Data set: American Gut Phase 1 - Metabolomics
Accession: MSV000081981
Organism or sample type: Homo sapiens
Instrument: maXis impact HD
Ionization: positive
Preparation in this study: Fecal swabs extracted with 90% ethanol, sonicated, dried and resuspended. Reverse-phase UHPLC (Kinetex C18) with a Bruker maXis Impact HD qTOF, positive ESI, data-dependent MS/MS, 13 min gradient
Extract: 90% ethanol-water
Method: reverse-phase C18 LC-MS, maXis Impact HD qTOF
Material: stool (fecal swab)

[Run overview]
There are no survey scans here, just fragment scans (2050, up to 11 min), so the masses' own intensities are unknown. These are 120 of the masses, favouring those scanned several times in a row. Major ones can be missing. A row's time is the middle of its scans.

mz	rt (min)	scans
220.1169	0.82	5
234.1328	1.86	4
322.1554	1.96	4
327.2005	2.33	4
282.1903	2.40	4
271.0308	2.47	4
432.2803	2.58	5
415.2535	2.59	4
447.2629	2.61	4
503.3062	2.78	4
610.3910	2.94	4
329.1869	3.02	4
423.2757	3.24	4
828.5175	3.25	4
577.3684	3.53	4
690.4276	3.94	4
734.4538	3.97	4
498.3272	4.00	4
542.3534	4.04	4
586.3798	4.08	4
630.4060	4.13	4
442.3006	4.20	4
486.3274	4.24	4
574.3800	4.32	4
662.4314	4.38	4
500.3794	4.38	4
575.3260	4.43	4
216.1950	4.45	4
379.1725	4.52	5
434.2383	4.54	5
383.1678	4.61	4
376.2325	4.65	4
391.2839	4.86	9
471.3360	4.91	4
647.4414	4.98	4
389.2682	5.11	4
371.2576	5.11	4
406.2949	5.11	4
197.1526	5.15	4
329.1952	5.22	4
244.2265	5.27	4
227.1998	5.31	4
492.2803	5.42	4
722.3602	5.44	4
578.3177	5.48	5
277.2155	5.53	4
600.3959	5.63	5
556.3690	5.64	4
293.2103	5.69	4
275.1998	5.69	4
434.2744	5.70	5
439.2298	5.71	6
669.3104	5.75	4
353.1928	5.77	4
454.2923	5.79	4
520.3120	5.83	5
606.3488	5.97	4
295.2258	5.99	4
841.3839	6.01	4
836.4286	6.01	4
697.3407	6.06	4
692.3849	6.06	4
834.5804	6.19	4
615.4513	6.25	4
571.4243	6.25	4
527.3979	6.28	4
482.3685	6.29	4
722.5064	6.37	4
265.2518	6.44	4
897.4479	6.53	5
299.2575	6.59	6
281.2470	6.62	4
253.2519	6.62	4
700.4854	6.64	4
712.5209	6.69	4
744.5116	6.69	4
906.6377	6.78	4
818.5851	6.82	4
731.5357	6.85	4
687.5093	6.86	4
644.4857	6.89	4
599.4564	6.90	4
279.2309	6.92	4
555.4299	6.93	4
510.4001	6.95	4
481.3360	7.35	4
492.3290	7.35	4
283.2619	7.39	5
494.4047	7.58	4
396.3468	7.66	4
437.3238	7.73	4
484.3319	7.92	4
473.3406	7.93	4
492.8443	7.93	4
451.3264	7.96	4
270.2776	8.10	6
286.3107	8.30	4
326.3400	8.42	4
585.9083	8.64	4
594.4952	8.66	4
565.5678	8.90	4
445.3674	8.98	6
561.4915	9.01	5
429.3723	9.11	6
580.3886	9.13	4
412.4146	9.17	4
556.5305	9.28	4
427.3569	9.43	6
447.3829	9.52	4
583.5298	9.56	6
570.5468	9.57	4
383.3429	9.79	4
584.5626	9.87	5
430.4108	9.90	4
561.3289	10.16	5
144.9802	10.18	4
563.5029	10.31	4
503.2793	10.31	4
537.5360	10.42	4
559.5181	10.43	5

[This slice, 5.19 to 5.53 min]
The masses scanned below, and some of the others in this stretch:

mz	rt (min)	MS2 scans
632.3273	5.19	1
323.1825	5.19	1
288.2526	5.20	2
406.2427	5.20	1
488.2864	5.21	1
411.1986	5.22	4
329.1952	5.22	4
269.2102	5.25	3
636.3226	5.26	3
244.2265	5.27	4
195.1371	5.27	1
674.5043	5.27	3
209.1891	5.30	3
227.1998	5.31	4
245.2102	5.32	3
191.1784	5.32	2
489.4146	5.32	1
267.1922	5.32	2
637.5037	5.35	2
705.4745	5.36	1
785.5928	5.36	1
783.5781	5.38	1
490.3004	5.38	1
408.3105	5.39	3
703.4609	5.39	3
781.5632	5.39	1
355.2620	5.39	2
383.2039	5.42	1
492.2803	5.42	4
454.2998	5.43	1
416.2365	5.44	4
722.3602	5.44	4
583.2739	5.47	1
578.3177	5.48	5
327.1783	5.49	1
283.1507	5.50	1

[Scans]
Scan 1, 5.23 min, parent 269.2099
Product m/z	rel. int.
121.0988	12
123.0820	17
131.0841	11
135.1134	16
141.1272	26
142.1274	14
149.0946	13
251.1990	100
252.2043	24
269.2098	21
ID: The ion is C16H29O3+.
Peak assignments:
131.0841 C10H11+
141.1272 C9H17O+ loss of C7H12O2
251.1990 C16H27O2+ loss of H2O
269.2098 precursor

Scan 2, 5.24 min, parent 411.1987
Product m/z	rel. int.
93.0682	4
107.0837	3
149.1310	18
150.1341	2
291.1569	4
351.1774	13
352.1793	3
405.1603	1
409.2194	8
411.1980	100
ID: C19H32NaO8+; most likely C19H32O8 as [M+Na]+. No structure assigned.
Peak assignments:
93.0682 C7H9+
107.0837 C8H11+
149.1310 C11H17+
291.1569 C17H23O4+
351.1774 C19H27O6+
411.1980 precursor

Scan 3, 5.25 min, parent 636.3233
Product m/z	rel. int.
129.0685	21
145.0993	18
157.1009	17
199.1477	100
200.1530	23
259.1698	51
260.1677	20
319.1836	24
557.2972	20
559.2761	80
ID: Best ion formula, uncertain: C29H50NO14+. This ion alone may not settle the call.
Peak assignments:
129.0685 C10H9+
145.0993 C11H13+
157.1009 C12H13+
199.1477 C15H19+

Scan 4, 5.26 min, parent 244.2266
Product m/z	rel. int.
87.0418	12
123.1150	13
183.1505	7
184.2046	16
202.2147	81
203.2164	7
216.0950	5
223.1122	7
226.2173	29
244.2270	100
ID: The ion is C14H30NO2+. This scan alone may not settle the call.
Peak assignments:
123.1150 C9H15+
184.2046 C12H26N+ loss of C2H4O2
202.2147 C12H28NO+ loss of C2H2O
244.2270 precursor

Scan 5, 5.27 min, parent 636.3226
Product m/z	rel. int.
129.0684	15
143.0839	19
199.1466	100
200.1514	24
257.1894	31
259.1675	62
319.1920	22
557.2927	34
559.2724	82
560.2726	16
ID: Best ion formula, uncertain: C29H50NO14+. This ion alone may not settle the call.
Peak assignments:
129.0684 C10H9+
143.0839 C11H11+
199.1466 C15H19+
257.1894 C18H25O+
259.1675 C17H23O2+
319.1920 C22H25NO+•
557.2927 C28H45O11+ loss of CH5NO3
559.2724 C27H43O12+ loss of C2H7NO2

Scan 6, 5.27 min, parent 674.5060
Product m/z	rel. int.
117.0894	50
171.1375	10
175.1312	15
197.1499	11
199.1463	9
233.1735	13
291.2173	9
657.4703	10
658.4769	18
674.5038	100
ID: [M+NH4]+ of C33H68O12; best candidate, uncertain: PPG (11), CC(O)COC(C)COC(C)COC(C)COC(C)COC(C)COC(C)COC(C)COC(C)COC(C)COC(C)CO. This scan alone may not settle the call.
Peak assignments:
117.0894 C6H13O2+
171.1375 C10H19O2+
175.1312 C9H19O3+
199.1463 C15H19+
233.1735 C12H25O4+
291.2173 C18H29NO2+•
657.4703 C33H69O12+ loss of NH3
674.5038 precursor
Chance of each structure for C33H68O12 [M+NH4]+:
PPG (11), CC(O)COC(C)COC(C)COC(C)COC(C)COC(C)COC(C)COC(C)COC(C)COC(C)COC(C)CO (56%)
something else (44%)

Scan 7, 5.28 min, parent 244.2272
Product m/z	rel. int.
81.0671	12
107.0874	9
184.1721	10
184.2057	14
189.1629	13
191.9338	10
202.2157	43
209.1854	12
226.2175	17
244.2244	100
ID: C14H30NO2+; most likely C14H29NO2 as [M+H]+. No structure assigned.

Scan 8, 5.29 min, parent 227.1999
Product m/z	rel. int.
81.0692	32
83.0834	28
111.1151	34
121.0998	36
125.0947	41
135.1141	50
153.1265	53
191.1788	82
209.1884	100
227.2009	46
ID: Appears at about the same time as scan 7, and together they fit one molecule, C14H29NO2, as [M+H]+ there and [M+H-NH3]+ here. From this scan alone: Tentatively delta-Tetradecalactone, CCCCCCCCCC1CCCC(=O)O1 or a related isomer (C14H26O2, [M+H]+).
Peak assignments:
81.0692 C6H9+ loss of C8H18O2
111.1151 C8H15+ loss of C6H12O2
121.0998 C9H13+
125.0947 C8H13O+ loss of C6H14O
153.1265 C10H17O+ loss of C4H10O
191.1788 C14H23+ loss of 2 H2O
209.1884 C14H25O+ loss of H2O
227.2009 precursor
Chance of each structure for C14H26O2 [M+H]+:
delta-Tetradecalactone, CCCCCCCCCC1CCCC(=O)O1 (36%)
gamma-Tetradecalactone, CCCCCCCCCCC1CCC(=O)O1 (7%)
8-heptyloxocan-2-one, CCCCCCCC1CCCCCC(=O)O1 (4%)
something else (53%)

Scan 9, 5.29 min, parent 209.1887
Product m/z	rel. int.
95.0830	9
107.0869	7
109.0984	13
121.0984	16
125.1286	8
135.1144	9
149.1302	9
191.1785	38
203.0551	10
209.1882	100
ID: Elutes with scan 8, and together they fit one molecule, C14H26O2, as [M+H]+ there and [M+H-H2O]+ here. So this ion is probably C14H25O+.

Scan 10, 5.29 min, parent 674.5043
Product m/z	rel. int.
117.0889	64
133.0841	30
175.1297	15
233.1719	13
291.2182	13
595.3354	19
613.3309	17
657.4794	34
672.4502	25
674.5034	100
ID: Best ion formula, uncertain: C33H72NO12+. This scan alone may not settle the call.

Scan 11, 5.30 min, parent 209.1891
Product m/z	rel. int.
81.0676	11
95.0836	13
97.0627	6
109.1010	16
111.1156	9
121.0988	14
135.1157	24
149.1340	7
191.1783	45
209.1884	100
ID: Appears at about the same time as scan 8, and together they fit one molecule, C14H26O2, as [M+H]+ there and [M+H-H2O]+ here. So this ion is probably C14H25O+.
Peak assignments:
95.0836 C7H11+ loss of C7H14O
109.1010 C8H13+ loss of C6H12O
111.1156 C8H15+ loss of C6H10O
135.1157 C10H15+ loss of C4H10O
191.1783 C14H23+ loss of H2O
209.1884 precursor

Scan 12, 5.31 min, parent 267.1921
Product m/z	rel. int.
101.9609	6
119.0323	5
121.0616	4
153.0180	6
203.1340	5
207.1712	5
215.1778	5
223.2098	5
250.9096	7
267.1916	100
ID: The ion is C14H28NaO3+. This ion alone may not settle the call.

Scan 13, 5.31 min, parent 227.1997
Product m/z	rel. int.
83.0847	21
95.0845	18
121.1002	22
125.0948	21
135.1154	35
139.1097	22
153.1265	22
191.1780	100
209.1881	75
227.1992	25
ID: Comes out with scan 7, and the two masses fit one molecule, C14H29NO2, as [M+H]+ there and [M+H-NH3]+ here. From this scan alone: Tentatively delta-Tetradecalactone, CCCCCCCCCC1CCCC(=O)O1 or a related isomer (C14H26O2, [M+H]+). Likely class: Lactones.
Peak assignments:
83.0847 C6H11+ loss of C8H16O2
95.0845 C7H11+ loss of C7H16O2
121.1002 C9H13+
125.0948 C8H13O+ loss of C6H14O
139.1097 C9H15O+ loss of C5H12O
153.1265 C10H17O+ loss of C4H10O
191.1780 C14H23+ loss of 2 H2O
209.1881 C14H25O+ loss of H2O
227.1992 precursor
Chance of each structure for C14H26O2 [M+H]+:
delta-Tetradecalactone, CCCCCCCCCC1CCCC(=O)O1 (36%)
gamma-Tetradecalactone, CCCCCCCCCCC1CCC(=O)O1 (7%)
8-heptyloxocan-2-one, CCCCCCCC1CCCCCC(=O)O1 (4%)
something else (53%)

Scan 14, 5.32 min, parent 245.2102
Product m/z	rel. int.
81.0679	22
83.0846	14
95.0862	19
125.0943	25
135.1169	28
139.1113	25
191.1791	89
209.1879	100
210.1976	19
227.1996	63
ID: The ion is C14H29O3+. This ion alone may not settle the call.
Peak assignments:
83.0846 C6H11+ loss of C8H18O3
125.0943 C8H13O+
191.1791 C14H23+ loss of 3 H2O
209.1879 C14H25O+ loss of 2 H2O
227.1996 C14H27O2+ loss of H2O

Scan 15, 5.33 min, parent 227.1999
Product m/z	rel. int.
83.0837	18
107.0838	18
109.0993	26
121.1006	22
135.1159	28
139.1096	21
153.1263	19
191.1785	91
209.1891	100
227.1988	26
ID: Elutes with scan 7, and together they fit one molecule, C14H29NO2, as [M+H]+ there and [M+H-NH3]+ here. The ion is then C14H27O2+.
Peak assignments:
83.0837 C6H11+ loss of C8H16O2
107.0838 C8H11+
109.0993 C8H13+ loss of C6H14O2
121.1006 C9H13+
139.1096 C9H15O+ loss of C5H12O
153.1263 C10H17O+ loss of C4H10O
191.1785 C14H23+ loss of 2 H2O
209.1891 C14H25O+ loss of H2O
227.1988 precursor

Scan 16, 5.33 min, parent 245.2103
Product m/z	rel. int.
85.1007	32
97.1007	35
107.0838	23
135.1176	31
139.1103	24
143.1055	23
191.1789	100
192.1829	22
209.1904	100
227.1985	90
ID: The ion is C14H29O3+. This ion alone may not settle the call.
Peak assignments:
85.1007 C6H13+ loss of C8H16O3
97.1007 C7H13+ loss of C7H16O3
107.0838 C8H11+
143.1055 C8H15O2+ loss of C6H14O
191.1789 C14H23+ loss of 3 H2O
227.1985 C14H27O2+ loss of H2O

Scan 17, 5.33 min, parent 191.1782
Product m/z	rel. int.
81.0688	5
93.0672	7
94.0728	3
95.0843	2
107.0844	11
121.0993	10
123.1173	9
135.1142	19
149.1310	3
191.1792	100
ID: Appears at about the same time as scan 8, and together they fit one molecule, C14H26O2, as [M+H]+ there and [M+H-2H2O]+ here. That would make the ion C14H23+.

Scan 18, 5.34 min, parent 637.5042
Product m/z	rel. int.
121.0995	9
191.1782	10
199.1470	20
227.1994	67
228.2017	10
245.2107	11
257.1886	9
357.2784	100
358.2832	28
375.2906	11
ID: Low-mass fragments fit 121.0995 C9H13+. Formula: undetermined. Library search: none.

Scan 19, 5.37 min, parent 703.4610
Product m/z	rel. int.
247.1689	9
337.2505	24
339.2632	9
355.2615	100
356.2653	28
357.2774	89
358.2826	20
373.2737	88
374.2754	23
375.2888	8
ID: Formula: undetermined. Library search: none.

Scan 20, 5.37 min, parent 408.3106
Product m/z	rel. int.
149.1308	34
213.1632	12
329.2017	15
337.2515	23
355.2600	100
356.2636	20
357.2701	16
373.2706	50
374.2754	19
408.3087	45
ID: [M+NH4]+ of C24H38O4; best candidate, uncertain: 3a,7k-chenodeoxy-cholic-acid, CC(CCC(=O)O)C1CCC2C3C(=O)CC4CC(O)CCC4(C)C3CCC12C.
Peak assignments:
149.1308 C11H17+
213.1632 C16H21+
337.2515 C24H33O+
355.2600 C24H35O2+ loss of 2 H2O + NH3
373.2706 C24H37O3+ loss of H2O + NH3
408.3087 precursor
Chance of each structure for C24H38O4 [M+NH4]+:
3a,7k-chenodeoxy-cholic-acid, CC(CCC(=O)O)C1CCC2C3C(=O)CC4CC(O)CCC4(C)C3CCC12C (58%)
7alpha-hydroxy-3-oxo-5beta-cholan-24-oate, CC(CCC(=O)O)C1CCC2C3C(O)CC4CC(=O)CCC4(C)C3CCC12C (11%)
CC(CCC(=O)O)C1CCC2C3CC(=O)C4CC(O)CCC4(C)C3CCC12C (4%)
something else (27%)

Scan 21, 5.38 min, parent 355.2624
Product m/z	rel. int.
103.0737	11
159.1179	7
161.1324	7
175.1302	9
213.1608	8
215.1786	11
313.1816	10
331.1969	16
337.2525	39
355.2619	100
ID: The ion is C24H35O2+.

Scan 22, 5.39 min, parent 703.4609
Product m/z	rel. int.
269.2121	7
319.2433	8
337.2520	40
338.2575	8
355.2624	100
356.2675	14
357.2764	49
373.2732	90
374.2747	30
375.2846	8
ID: Formula: undetermined. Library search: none.

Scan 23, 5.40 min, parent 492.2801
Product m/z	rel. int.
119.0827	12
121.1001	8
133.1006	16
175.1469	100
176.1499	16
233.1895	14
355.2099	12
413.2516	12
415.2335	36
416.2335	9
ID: C23H42NO10+; most likely C23H38O10 as [M+NH4]+. No structure assigned.
Peak assignments:
121.1001 C9H13+
133.1006 C10H13+
175.1469 C13H19+
233.1895 C16H25O+
355.2099 C19H31O6+ loss of C4H11NO4
413.2516 C22H37O7+ loss of CH5NO3
Chance of each structure for C23H38O10 [M+NH4]+:
(4,6,7,9-tetraacetyloxy-5-propyldecan-2-yl) acetate, CCCC(C(CC(C)OC(C)=O)OC(C)=O)C(OC(C)=O)C(CC(C)OC(C)=O)OC(C)=O (9%)
CCCC(CC(CC(CC(CC(C)OC(C)=O)OC(C)=O)OC(C)=O)OC(C)=O)OC(C)=O (in silico) (5%)
something else (86%)

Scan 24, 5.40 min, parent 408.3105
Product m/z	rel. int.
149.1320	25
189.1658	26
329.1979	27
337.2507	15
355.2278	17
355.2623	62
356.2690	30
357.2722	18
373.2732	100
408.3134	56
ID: Neutral losses: H2O + NH3 to 373.2732. Formula candidates: C24H42NO4+, score 0.63. If C24H42NO4+: fragments: 373.2732 C24H37O3+, 355.2623 C24H35O2+, 337.2507 C24H33O+, 149.1320 C11H17+. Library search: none.

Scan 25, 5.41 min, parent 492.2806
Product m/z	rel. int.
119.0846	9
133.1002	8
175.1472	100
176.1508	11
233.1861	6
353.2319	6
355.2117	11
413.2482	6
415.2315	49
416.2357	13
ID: C23H42NO10+; most likely C23H38O10 as [M+NH4]+. No structure assigned.
Peak assignments:
119.0846 C9H11+
133.1002 C10H13+
175.1472 C13H19+
355.2117 C22H29NO3+•
413.2482 C22H37O7+ loss of CH5NO3
415.2315 C21H35O8+ loss of C2H7NO2
Chance of each structure for C23H38O10 [M+NH4]+:
(4,6,7,9-tetraacetyloxy-5-propyldecan-2-yl) acetate, CCCC(C(CC(C)OC(C)=O)OC(C)=O)C(OC(C)=O)C(CC(C)OC(C)=O)OC(C)=O (9%)
CCCC(CC(CC(CC(CC(C)OC(C)=O)OC(C)=O)OC(C)=O)OC(C)=O)OC(C)=O (in silico) (5%)
something else (86%)

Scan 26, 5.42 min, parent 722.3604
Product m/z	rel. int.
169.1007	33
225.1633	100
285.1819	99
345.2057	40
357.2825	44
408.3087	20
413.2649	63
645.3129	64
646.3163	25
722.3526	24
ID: Best ion formula, uncertain: C33H56NO16+. This ion alone may not settle the call.
Peak assignments:
169.1007 C13H13+
225.1633 C17H21+
285.1819 C19H25O2+
345.2057 C24H27NO+•
408.3087 C24H42NO4+
722.3526 precursor

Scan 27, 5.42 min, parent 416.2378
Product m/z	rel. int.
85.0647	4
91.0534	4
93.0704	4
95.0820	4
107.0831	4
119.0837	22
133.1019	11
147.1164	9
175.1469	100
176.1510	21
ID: [M+H]+ of C23H33N3O2S; best candidate, uncertain: Cc1cc(C(C)(C)C)cc(C)c1CN1CCN(c2ccc(S(N)(=O)=O)cc2)CC1.
Peak assignments:
119.0837 C9H11+
147.1164 C11H15+
175.1469 C13H19+
Chance of each structure for C23H33N3O2S [M+H]+:
Cc1cc(C(C)(C)C)cc(C)c1CN1CCN(c2ccc(S(N)(=O)=O)cc2)CC1 (52%)
something else (48%)

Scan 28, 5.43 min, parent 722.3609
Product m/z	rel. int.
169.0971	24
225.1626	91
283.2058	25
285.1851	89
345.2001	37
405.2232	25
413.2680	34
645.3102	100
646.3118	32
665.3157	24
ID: Best ion formula, uncertain: C33H56NO16+. This ion alone may not settle the call.
Peak assignments:
225.1626 C17H21+
405.2232 C23H33O6+
645.3102 C31H49O14+ loss of C2H7NO2
665.3157 C30H51NO15+•

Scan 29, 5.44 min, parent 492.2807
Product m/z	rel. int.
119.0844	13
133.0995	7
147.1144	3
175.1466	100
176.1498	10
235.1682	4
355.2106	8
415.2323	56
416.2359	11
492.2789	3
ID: C23H42NO10+; most likely C23H38O10 as [M+NH4]+. No structure assigned. Likely class: Carboxylic acids and derivatives.
Peak assignments:
119.0844 C9H11+
133.0995 C10H13+
175.1466 C13H19+
235.1682 C15H23O2+
492.2789 precursor
Chance of each structure for C23H38O10 [M+NH4]+:
(4,6,7,9-tetraacetyloxy-5-propyldecan-2-yl) acetate, CCCC(C(CC(C)OC(C)=O)OC(C)=O)C(OC(C)=O)C(CC(C)OC(C)=O)OC(C)=O (9%)
CCCC(CC(CC(CC(CC(C)OC(C)=O)OC(C)=O)OC(C)=O)OC(C)=O)OC(C)=O (in silico) (5%)
something else (86%)

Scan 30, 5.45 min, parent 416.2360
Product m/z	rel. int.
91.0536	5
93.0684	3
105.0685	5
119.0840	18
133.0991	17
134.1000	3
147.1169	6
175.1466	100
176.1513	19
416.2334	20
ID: [M+H]+ of C23H33N3O2S; best candidate, uncertain: Cc1cc(C(C)(C)C)cc(C)c1CN1CCN(c2ccc(S(N)(=O)=O)cc2)CC1.
Peak assignments:
91.0536 C7H7+
105.0685 C8H9+
119.0840 C9H11+
133.0991 C10H13+
175.1466 C13H19+
416.2334 precursor
Chance of each structure for C23H33N3O2S [M+H]+:
Cc1cc(C(C)(C)C)cc(C)c1CN1CCN(c2ccc(S(N)(=O)=O)cc2)CC1 (52%)
something else (48%)

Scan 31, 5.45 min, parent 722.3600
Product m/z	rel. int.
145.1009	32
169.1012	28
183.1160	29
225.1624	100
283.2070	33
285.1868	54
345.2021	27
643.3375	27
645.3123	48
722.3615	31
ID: Best ion formula, uncertain: C33H56NO16+. This ion alone may not settle the call.
Peak assignments:
145.1009 C11H13+
183.1160 C14H15+
225.1624 C17H21+
345.2021 C21H29O4+
722.3615 precursor

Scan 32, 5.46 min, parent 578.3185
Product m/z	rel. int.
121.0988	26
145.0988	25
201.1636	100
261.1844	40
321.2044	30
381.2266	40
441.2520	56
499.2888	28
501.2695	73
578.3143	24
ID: Best ion formula, uncertain: C27H48NO12+.

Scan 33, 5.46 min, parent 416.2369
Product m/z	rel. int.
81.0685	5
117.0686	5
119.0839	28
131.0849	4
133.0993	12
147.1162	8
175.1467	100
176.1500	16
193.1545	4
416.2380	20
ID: [M+H]+ of C23H33N3O2S; best candidate, uncertain: Cc1cc(C(C)(C)C)cc(C)c1CN1CCN(c2ccc(S(N)(=O)=O)cc2)CC1.
Peak assignments:
81.0685 C6H9+
117.0686 C9H9+
119.0839 C9H11+
131.0849 C10H11+
133.0993 C10H13+
147.1162 C11H15+
175.1467 C13H19+
416.2380 precursor
Chance of each structure for C23H33N3O2S [M+H]+:
Cc1cc(C(C)(C)C)cc(C)c1CN1CCN(c2ccc(S(N)(=O)=O)cc2)CC1 (51%)
something else (49%)

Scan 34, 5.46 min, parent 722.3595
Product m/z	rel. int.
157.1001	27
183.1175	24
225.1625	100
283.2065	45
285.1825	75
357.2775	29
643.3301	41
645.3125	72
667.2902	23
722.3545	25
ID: Best ion formula, uncertain: C33H56NO16+. This ion alone may not settle the call.
Peak assignments:
157.1001 C12H13+
225.1625 C17H21+
285.1825 C19H25O2+
357.2775 C24H37O2+
643.3301 C32H51O13+ loss of CH5NO3
722.3545 precursor

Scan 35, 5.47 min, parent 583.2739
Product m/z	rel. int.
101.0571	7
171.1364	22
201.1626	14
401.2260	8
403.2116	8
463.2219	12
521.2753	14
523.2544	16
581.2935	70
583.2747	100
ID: Formula: undetermined. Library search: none.

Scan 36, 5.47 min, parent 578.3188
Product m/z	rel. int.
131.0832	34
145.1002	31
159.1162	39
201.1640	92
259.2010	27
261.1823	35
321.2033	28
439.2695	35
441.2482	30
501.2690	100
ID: Best ion formula, uncertain: C27H48NO12+.

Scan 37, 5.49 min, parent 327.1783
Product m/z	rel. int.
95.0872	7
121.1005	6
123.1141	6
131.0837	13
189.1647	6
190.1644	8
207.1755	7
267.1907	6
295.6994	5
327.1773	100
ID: Low-mass fragments fit 121.1005 C9H13+. Formula: undetermined. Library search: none.

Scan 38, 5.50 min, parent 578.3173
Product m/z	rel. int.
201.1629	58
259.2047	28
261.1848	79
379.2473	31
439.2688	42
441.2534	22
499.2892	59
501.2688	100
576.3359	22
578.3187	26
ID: Best ion formula, uncertain: C27H48NO12+. This scan alone may not settle the call.
Peak assignments:
201.1629 C15H21+
259.2047 C18H27O+
499.2892 C26H43O9+ loss of CH5NO3
501.2688 C25H41O10+ loss of C2H7NO2
578.3187 precursor

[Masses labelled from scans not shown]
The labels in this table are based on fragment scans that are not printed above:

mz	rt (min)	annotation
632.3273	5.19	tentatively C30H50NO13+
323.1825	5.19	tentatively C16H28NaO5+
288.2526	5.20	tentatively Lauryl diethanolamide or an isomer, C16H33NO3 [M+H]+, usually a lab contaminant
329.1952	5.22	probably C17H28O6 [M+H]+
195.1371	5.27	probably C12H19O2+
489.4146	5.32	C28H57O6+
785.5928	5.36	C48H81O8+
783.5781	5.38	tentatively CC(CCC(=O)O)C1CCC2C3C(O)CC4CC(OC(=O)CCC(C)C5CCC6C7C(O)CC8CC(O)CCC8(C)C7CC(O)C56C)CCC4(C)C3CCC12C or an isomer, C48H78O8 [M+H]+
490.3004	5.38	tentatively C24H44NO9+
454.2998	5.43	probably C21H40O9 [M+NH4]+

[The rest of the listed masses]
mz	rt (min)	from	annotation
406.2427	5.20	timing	probably [M+NH4]+ of the molecule that gives 411.1986 (C19H32O8)
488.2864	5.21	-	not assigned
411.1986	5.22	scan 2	probably C19H32O8 [M+Na]+
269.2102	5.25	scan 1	C16H29O3+
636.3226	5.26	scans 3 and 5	tentatively C29H50NO14+
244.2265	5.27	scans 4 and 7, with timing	probably [M+NH4]+ of the molecule that gives 227.1998 (tentatively delta-Tetradecalactone or an isomer)
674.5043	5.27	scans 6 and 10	tentatively PPG (11), C33H68O12 [M+NH4]+, usually a lab contaminant
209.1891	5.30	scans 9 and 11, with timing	probably [M+H-H2O]+ of the molecule that gives 227.1998 (tentatively delta-Tetradecalactone or an isomer)
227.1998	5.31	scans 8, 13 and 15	tentatively delta-Tetradecalactone or an isomer, C14H26O2 [M+H]+
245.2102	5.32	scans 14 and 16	probably C14H29O3+
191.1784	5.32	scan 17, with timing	probably [M+H-2H2O]+ of the molecule that gives 227.1998 (tentatively delta-Tetradecalactone or an isomer)
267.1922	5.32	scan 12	probably C14H28NaO3+
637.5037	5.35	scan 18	not assigned
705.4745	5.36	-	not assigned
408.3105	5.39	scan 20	tentatively 3a,7k-chenodeoxy-cholic-acid, C24H38O4 [M+NH4]+
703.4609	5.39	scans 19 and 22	not assigned
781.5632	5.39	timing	probably [2M+H]+ of the molecule that gives 408.3105 (tentatively 3a,7k-chenodeoxy-cholic-acid)
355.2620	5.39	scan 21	probably C24H35O2+
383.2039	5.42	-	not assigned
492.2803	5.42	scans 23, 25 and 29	probably C23H38O10 [M+NH4]+
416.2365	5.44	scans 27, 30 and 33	tentatively Cc1cc(C(C)(C)C)cc(C)c1CN1CCN(c2ccc(S(N)(=O)=O)cc2)CC1, C23H33N3O2S [M+H]+
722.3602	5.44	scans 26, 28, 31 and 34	tentatively C33H56NO16+
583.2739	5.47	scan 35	not assigned
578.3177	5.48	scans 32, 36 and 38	tentatively C27H48NO12+
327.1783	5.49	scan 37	not assigned
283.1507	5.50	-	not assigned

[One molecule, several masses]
- At 5.22 min, 2 masses probably come from one molecule, C19H32O8: 411.1986 [M+Na]+ and 406.2427 [M+NH4]+.
- At 5.31 min, 4 masses probably come from one molecule, tentatively delta-Tetradecalactone or an isomer (C14H26O2): 227.1998 [M+H]+, 244.2265 [M+NH4]+, 209.1891 [M+H-H2O]+ and 191.1784 [M+H-2H2O]+.
- At 5.39 min, 2 masses probably come from one molecule, tentatively 3a,7k-chenodeoxy-cholic-acid (C24H38O4): 408.3105 [M+NH4]+ and 781.5632 [2M+H]+.